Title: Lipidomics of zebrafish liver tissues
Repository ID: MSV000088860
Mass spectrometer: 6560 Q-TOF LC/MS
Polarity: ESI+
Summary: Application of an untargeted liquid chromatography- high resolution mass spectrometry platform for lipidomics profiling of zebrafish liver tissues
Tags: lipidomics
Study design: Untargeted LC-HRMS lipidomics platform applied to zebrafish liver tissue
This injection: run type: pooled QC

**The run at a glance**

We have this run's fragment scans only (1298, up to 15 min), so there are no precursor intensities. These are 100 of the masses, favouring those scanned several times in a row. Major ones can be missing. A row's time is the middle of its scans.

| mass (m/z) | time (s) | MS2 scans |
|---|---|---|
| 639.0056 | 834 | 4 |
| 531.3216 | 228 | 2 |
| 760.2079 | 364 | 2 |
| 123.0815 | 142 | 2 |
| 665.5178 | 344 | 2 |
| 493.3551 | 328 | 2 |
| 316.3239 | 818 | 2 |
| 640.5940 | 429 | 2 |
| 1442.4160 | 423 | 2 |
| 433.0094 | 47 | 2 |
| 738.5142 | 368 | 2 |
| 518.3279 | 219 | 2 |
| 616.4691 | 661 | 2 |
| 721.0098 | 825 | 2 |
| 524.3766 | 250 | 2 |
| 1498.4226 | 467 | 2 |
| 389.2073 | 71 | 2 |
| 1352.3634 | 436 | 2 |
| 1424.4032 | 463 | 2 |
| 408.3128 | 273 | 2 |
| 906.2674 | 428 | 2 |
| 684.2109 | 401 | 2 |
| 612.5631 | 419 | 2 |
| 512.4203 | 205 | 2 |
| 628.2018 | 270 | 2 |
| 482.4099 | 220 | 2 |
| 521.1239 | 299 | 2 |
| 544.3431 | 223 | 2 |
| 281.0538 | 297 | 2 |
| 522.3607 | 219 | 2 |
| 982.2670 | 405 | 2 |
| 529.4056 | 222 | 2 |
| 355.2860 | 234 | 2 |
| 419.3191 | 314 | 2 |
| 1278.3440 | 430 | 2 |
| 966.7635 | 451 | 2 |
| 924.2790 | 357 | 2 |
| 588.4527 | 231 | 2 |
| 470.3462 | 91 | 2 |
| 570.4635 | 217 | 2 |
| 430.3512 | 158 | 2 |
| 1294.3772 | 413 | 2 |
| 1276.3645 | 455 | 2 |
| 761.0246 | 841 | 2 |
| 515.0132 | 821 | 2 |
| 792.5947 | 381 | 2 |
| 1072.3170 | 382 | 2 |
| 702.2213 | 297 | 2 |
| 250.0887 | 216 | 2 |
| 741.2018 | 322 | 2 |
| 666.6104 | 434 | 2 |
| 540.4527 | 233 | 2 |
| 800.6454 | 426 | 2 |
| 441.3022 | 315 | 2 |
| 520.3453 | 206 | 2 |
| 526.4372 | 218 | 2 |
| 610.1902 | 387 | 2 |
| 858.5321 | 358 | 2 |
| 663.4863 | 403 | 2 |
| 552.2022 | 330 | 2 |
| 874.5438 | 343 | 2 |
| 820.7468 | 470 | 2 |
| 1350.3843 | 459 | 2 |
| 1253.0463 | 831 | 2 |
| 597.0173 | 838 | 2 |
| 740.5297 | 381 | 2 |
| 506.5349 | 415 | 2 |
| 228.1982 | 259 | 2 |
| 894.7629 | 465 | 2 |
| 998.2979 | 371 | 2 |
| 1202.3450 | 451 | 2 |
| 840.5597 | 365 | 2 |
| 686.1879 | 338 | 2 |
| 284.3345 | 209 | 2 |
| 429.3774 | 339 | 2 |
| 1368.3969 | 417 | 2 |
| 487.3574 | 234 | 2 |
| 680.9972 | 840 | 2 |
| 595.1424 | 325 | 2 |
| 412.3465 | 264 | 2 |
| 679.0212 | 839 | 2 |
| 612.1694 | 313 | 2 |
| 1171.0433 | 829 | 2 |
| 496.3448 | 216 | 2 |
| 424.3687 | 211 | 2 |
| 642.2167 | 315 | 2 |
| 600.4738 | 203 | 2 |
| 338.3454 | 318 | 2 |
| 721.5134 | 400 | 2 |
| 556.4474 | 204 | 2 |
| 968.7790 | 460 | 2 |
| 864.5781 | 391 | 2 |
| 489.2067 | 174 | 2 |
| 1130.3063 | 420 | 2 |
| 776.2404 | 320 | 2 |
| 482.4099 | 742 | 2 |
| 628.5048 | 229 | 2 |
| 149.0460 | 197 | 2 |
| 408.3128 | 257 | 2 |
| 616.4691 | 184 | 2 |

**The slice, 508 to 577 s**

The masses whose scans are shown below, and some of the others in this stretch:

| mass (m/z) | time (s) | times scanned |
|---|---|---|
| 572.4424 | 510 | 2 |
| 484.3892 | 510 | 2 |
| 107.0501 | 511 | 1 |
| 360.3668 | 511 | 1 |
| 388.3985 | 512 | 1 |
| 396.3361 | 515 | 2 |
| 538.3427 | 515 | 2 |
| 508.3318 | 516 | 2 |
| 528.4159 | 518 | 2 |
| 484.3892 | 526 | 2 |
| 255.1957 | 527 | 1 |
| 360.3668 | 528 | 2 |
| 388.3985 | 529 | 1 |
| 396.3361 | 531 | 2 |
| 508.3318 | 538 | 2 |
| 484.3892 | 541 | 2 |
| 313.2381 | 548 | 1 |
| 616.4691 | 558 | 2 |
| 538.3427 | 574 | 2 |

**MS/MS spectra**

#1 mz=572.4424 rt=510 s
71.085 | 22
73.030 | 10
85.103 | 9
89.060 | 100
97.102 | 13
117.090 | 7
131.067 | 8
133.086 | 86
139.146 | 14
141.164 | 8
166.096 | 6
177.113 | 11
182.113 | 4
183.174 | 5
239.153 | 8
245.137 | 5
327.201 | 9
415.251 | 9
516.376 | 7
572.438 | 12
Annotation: Ion C28H62NO10+, likely [M+NH4]+ of C28H58O10; structure open. Likely class: Organooxygen compounds.
Chance of each structure for C28H58O10 [M+NH4]+:
CCCCCCCCCCOCCOCCOCCOCCOCCOCCOCCOCCOCCO (7%)
CCCCCCC(CCC)OCCOCCOCCOCCOCCOCCOCCOCCOCCO (5%)
CCCCCCCCC(C)OCCOCCOCCOCCOCCOCCOCCOCCOCCO (in silico) (4%)
not listed (84%)
Annotated peaks:
m/z 71.085 C5H11+
m/z 89.060 C4H9O2+
m/z 97.102 C7H13+
m/z 117.090 C6H13O2+
m/z 133.086 C6H13O3+
m/z 141.164 C10H21+
m/z 177.113 C8H17O4+
m/z 183.174 C12H23O+
m/z 245.137 C12H21O5+
m/z 327.201 C14H31O8+
m/z 415.251 C18H39O10+
m/z 572.438 C28H62NO10+ precursor

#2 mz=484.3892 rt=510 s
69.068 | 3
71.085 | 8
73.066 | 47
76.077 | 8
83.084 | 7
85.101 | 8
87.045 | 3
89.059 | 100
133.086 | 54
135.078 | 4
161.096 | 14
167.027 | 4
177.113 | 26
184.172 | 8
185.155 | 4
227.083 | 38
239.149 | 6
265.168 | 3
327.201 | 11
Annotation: Ion C24H54NO8+, likely [M+NH4]+ of C24H50O8; structure open. Likely class: Organooxygen compounds.
Annotated peaks:
m/z 71.085 C5H11+
m/z 85.101 C6H13+
m/z 89.059 C4H9O2+
m/z 133.086 C6H13O3+
m/z 161.096 C11H13O+
m/z 177.113 C8H17O4+
m/z 239.149 C10H23O6+
m/z 327.201 C14H31O8+

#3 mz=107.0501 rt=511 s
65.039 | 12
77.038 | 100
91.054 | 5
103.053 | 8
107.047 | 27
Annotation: Composition C7H7O+; not identified further.
Annotated peaks:
m/z 65.039 C5H5+ (C2H2O lost)
m/z 77.038 C6H5+ (CH2O lost)

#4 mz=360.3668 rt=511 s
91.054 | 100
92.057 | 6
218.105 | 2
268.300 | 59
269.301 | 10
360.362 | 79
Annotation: Cetalkonium, CCCCCCCCCCCCCCCC[N+](C)(C)Cc1ccccc1 or a close isomer (C25H46N, [M]+). Likely class: Benzene and substituted derivatives.
Annotated peaks:
m/z 91.054 C7H7+
m/z 268.300 C18H38N+ (C7H8 lost)
m/z 360.362 C25H46N+ precursor

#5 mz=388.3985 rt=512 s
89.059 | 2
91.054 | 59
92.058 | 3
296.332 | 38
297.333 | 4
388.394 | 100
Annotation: N-Benzyldimethylstearyl ammonium, CCCCCCCCCCCCCCCCCC[N+](C)(C)Cc1ccccc1 or a close isomer (C27H50N, [M]+). Likely class: Benzene and substituted derivatives.
Annotated peaks:
m/z 91.054 C7H7+
m/z 296.332 C20H42N+ (C7H8 lost)
m/z 388.394 C27H50N+ precursor

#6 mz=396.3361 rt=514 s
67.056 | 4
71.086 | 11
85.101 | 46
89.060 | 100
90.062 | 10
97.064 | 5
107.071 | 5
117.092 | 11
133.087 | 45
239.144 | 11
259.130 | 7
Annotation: Ion C20H46NO6+, likely [M+NH4]+ of C20H42O6; structure open. Likely class: Organooxygen compounds.
Chance of each structure for C20H42O6 [M+NH4]+:
2-[2-[2-[2-(2-decoxyethoxy)ethoxy]ethoxy]ethoxy]ethanol, CCCCCCCCCCOCCOCCOCCOCCOCCO (52%)
CCCCC(C)CCCCOCCOCCOCCOCCOCCO (6%)
CCCCCCC(C)CCOCCOCCOCCOCCOCCO (5%)
CC(C)CCCCCCCOCCOCCOCCOCCOCCO (4%)
CCCCCC(C)CCCOCCOCCOCCOCCOCCO (4%)
not listed (29%)
Annotated peaks:
m/z 71.086 C5H11+
m/z 85.101 C6H13+
m/z 89.060 C4H9O2+
m/z 97.064 C6H9O+
m/z 107.071 C4H11O3+
m/z 117.092 C6H13O2+

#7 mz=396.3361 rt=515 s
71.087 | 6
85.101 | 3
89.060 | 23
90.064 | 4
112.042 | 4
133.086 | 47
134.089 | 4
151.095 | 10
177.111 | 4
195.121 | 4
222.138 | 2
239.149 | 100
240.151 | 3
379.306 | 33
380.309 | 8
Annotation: Ion C20H46NO6+, likely [M+NH4]+ of C20H42O6; structure open.
Chance of each structure for C20H42O6 [M+NH4]+:
2-[2-[2-[2-(2-decoxyethoxy)ethoxy]ethoxy]ethoxy]ethanol, CCCCCCCCCCOCCOCCOCCOCCOCCO (55%)
CCCCC(C)CCCCOCCOCCOCCOCCOCCO (6%)
CCCCCC(CCC)COCCOCCOCCOCCOCCO (4%)
not listed (35%)
Annotated peaks:
m/z 89.060 C4H9O2+
m/z 133.086 C6H13O3+
m/z 239.149 C10H23O6+
m/z 379.306 C20H43O6+ (NH3 lost)

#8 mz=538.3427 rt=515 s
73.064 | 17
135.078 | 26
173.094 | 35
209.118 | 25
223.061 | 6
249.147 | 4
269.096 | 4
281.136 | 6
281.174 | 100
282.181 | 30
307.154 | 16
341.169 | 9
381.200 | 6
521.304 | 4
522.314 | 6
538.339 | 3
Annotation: Ion C29H48NO8+, likely [M+NH4]+ of C29H44O8; structure open.
Chance of each structure for C29H44O8 [M+NH4]+:
COCC(C)OCC(O)COc1ccc(C(C)(C)c2ccc(OCC(O)COC(C)COC)cc2)cc1 (in silico) (20%)
not listed (80%)
Annotated peaks:
m/z 73.064 C4H9O+
m/z 209.118 C12H17O3+
m/z 223.061 C11H11O5+
m/z 249.147 C15H21O3+
m/z 269.096 C20H13O+
m/z 281.174 C16H25O4+
m/z 307.154 C17H23O5+
m/z 538.339 C29H48NO8+ precursor

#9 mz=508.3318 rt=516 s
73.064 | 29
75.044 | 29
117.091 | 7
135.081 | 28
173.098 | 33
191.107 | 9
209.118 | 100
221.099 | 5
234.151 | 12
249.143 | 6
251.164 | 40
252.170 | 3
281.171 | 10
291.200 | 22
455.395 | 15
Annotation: Ion C28H46NO7+, likely [M+NH4]+ of C28H42O7; structure open. Likely class: Benzene and substituted derivatives.
Chance of each structure for C28H42O7 [M+NH4]+:
COCC(C)OCC(O)COc1ccc(C(C)(C)c2ccc(OCC(O)COC(C)C)cc2)cc1 (in silico) (16%)
not listed (84%)
Annotated peaks:
m/z 73.064 C4H9O+
m/z 75.044 C3H7O2+
m/z 117.091 C6H13O2+
m/z 135.081 C9H11O+
m/z 191.107 C12H15O2+
m/z 209.118 C12H17O3+
m/z 251.164 C15H23O3+

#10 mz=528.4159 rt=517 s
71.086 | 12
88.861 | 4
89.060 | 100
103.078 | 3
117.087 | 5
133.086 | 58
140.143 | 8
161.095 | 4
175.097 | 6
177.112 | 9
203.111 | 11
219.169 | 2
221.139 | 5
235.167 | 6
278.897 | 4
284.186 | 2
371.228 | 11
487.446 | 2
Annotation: Ion C26H58NO9+, likely [M+NH4]+ of C26H54O9; structure open. Likely class: Organooxygen compounds.
Chance of each structure for C26H54O9 [M+NH4]+:
CCCCCCCCCCOCCOCCOCCOCCOCCOCCOCCOCCO (8%)
CCCCCCC(CCC)OCCOCCOCCOCCOCCOCCOCCOCCO (7%)
CCCCCCCCC(C)OCCOCCOCCOCCOCCOCCOCCOCCO (in silico) (4%)
not listed (81%)
Annotated peaks:
m/z 71.086 C5H11+
m/z 89.060 C4H9O2+
m/z 133.086 C6H13O3+
m/z 175.097 C8H15O4+
m/z 177.112 C8H17O4+
m/z 221.139 C10H21O5+
m/z 235.167 C15H23O2+
m/z 371.228 C16H35O9+

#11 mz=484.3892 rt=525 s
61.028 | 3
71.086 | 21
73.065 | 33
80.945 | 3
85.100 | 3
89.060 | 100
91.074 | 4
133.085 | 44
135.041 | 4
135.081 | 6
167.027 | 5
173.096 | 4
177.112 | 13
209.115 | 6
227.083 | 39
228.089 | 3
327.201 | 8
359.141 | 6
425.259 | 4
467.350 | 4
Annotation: Ion C24H54NO8+, likely [M+NH4]+ of C24H50O8; structure open. Likely class: Organooxygen compounds.
Annotated peaks:
m/z 71.086 C5H11+
m/z 73.065 C4H9O+
m/z 89.060 C4H9O2+
m/z 133.085 C6H13O3+
m/z 173.096 C12H13O+
m/z 177.112 C8H17O4+
m/z 327.201 C14H31O8+

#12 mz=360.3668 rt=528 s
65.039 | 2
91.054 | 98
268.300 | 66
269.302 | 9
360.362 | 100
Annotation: Cetalkonium, CCCCCCCCCCCCCCCC[N+](C)(C)Cc1ccccc1 or a close isomer (C25H46N, [M]+). Likely class: Benzene and substituted derivatives.
Annotated peaks:
m/z 91.054 C7H7+
m/z 268.300 C18H38N+ (C7H8 lost)
m/z 360.362 C25H46N+ precursor

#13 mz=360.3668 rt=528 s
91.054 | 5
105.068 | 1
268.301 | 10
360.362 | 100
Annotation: Cetalkonium, CCCCCCCCCCCCCCCC[N+](C)(C)Cc1ccccc1 or a close isomer (C25H46N, [M]+). Likely class: Benzene and substituted derivatives.
Annotated peaks:
m/z 91.054 C7H7+
m/z 268.301 C18H38N+ (C7H8 lost)
m/z 360.362 C25H46N+ precursor

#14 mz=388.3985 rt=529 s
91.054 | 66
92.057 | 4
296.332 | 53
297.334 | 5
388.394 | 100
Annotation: N-Benzyldimethylstearyl ammonium, CCCCCCCCCCCCCCCCCC[N+](C)(C)Cc1ccccc1 or a close isomer (C27H50N, [M]+).
Annotated peaks:
m/z 91.054 C7H7+
m/z 296.332 C20H42N+ (C7H8 lost)
m/z 388.394 C27H50N+ precursor

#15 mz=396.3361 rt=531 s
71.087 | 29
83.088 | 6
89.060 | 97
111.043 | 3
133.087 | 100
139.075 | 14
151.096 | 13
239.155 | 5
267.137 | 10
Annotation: Ion C20H46NO6+, likely [M+NH4]+ of C20H42O6; structure open.
Chance of each structure for C20H42O6 [M+NH4]+:
2-[2-[2-[2-(2-decoxyethoxy)ethoxy]ethoxy]ethoxy]ethanol, CCCCCCCCCCOCCOCCOCCOCCOCCO (14%)
CCCCCCCCC(C)OCCOCCOCCOCCOCCO (13%)
CCCCCCC(C)CCOCCOCCOCCOCCOCCO (4%)
CCCCCCCC(CC)OCCOCCOCCOCCOCCO (3%)
not listed (66%)
Annotated peaks:
m/z 71.087 C5H11+
m/z 89.060 C4H9O2+
m/z 133.087 C6H13O3+
m/z 139.075 C8H11O2+
m/z 151.096 C6H15O4+

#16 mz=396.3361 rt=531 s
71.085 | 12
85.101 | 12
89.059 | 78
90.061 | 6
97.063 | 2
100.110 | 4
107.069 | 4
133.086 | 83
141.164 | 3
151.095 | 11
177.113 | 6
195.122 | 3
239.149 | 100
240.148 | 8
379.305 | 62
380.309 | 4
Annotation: Ion C20H46NO6+, likely [M+NH4]+ of C20H42O6; structure open. Likely class: Organooxygen compounds.
Chance of each structure for C20H42O6 [M+NH4]+:
2-[2-[2-[2-(2-decoxyethoxy)ethoxy]ethoxy]ethoxy]ethanol, CCCCCCCCCCOCCOCCOCCOCCOCCO (56%)
CCCCC(C)CCCCOCCOCCOCCOCCOCCO (6%)
CCCCCC(CCC)COCCOCCOCCOCCOCCO (4%)
not listed (34%)
Annotated peaks:
m/z 71.085 C5H11+
m/z 85.101 C6H13+
m/z 89.059 C4H9O2+
m/z 133.086 C6H13O3+
m/z 151.095 C6H15O4+
m/z 177.113 C8H17O4+
m/z 239.149 C10H23O6+
m/z 379.305 C20H43O6+ (NH3 lost)

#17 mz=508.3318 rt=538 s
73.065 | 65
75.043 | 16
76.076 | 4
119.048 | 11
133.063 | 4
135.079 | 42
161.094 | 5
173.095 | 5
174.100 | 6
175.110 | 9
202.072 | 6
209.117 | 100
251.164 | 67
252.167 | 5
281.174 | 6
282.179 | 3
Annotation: Ion C28H46NO7+, likely [M+NH4]+ of C28H42O7; structure open. Likely class: Benzene and substituted derivatives.
Chance of each structure for C28H42O7 [M+NH4]+:
COCC(C)OCC(O)COc1ccc(C(C)(C)c2ccc(OCC(O)COC(C)C)cc2)cc1 (in silico) (16%)
not listed (84%)
Annotated peaks:
m/z 73.065 C4H9O+
m/z 75.043 C3H7O2+
m/z 202.072 C8H12NO5+
m/z 209.117 C12H17O3+
m/z 251.164 C15H23O3+
m/z 281.174 C16H25O4+

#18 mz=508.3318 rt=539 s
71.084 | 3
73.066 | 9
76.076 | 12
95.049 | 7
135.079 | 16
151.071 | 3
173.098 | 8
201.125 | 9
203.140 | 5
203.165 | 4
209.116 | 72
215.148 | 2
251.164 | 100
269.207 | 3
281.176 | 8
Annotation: Ion C28H46NO7+, likely [M+NH4]+ of C28H42O7; structure open. Likely class: Benzene and substituted derivatives.
Chance of each structure for C28H42O7 [M+NH4]+:
COCC(C)OCC(O)COc1ccc(C(C)(C)c2ccc(OCC(O)COC(C)C)cc2)cc1 (in silico) (16%)
not listed (84%)
Annotated peaks:
m/z 95.049 C6H7O+
m/z 209.116 C12H17O3+
m/z 251.164 C15H23O3+
m/z 281.176 C16H25O4+

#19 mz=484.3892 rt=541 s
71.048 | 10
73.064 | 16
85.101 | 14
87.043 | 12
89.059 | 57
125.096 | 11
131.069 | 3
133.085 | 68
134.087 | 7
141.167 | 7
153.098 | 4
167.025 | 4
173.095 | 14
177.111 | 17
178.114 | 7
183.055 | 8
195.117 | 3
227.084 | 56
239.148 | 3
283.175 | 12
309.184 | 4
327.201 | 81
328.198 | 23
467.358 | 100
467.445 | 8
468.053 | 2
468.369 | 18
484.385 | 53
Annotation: Composition C24H54NO8+; not identified further. Likely class: Organooxygen compounds.
Annotated peaks:
m/z 73.064 C4H9O+
m/z 85.101 C6H13+
m/z 89.059 C4H9O2+
m/z 125.096 C8H13O+
m/z 133.085 C6H13O3+
m/z 173.095 C12H13O+
m/z 177.111 C8H17O4+
m/z 283.175 C12H27O7+
m/z 327.201 C14H31O8+
m/z 328.198 C13H30NO8+
m/z 467.358 C24H51O8+ (NH3 lost)
m/z 484.385 C24H54NO8+ precursor

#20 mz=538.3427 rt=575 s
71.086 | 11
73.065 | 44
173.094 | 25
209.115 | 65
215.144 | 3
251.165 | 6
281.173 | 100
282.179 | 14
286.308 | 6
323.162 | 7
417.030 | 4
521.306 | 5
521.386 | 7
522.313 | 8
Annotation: Ion C29H48NO8+, likely [M+NH4]+ of C29H44O8; structure open. Likely class: Benzene and substituted derivatives. This scan alone may not settle the call.
Chance of each structure for C29H44O8 [M+NH4]+:
COCC(C)OCC(O)COc1ccc(C(C)(C)c2ccc(OCC(O)COC(C)COC)cc2)cc1 (in silico) (16%)
not listed (84%)
Annotated peaks:
m/z 71.086 C5H11+
m/z 73.065 C4H9O+
m/z 251.165 C15H23O3+
m/z 281.173 C16H25O4+
m/z 286.308 C18H40NO+

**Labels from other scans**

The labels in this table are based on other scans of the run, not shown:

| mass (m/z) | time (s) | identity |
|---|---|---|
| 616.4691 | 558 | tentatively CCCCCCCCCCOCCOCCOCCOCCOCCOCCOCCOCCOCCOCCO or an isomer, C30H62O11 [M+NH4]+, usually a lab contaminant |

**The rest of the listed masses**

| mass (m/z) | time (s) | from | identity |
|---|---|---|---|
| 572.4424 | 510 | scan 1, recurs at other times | probably C28H58O10 [M+NH4]+ (perhaps background, or a peak's tail) |
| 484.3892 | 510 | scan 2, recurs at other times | probably C24H50O8 [M+NH4]+ (perhaps background, or a peak's tail) |
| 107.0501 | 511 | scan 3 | C7H7O+ |
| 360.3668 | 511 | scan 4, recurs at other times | Cetalkonium or an isomer, C25H46N [M]+, usually a lab contaminant (perhaps background, or a peak's tail) |
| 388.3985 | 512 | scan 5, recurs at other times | N-Benzyldimethylstearyl ammonium or an isomer, C27H50N [M]+, usually a lab contaminant (perhaps background, or a peak's tail) |
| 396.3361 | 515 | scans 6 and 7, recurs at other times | probably C20H42O6 [M+NH4]+ (perhaps background, or a peak's tail) |
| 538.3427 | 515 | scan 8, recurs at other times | probably C29H44O8 [M+NH4]+ (perhaps background, or a peak's tail) |
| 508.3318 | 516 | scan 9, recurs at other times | probably C28H42O7 [M+NH4]+ (perhaps background, or a peak's tail) |
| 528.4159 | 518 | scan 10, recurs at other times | probably C26H54O9 [M+NH4]+ (perhaps background, or a peak's tail) |
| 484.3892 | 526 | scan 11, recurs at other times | probably C24H50O8 [M+NH4]+ (perhaps background, or a peak's tail) |
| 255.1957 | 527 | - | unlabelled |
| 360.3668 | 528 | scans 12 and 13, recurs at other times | Cetalkonium or an isomer, C25H46N [M]+, usually a lab contaminant (perhaps background, or a peak's tail) |
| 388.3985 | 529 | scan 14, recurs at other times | N-Benzyldimethylstearyl ammonium or an isomer, C27H50N [M]+, usually a lab contaminant (perhaps background, or a peak's tail) |
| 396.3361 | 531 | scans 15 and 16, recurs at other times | probably C20H42O6 [M+NH4]+ (perhaps background, or a peak's tail) |
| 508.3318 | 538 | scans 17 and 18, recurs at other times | probably C28H42O7 [M+NH4]+ (perhaps background, or a peak's tail) |
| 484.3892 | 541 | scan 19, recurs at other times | C24H54NO8+ (perhaps background, or a peak's tail) |
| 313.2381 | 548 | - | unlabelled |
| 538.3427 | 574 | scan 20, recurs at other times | probably C29H44O8 [M+NH4]+ (perhaps background, or a peak's tail) |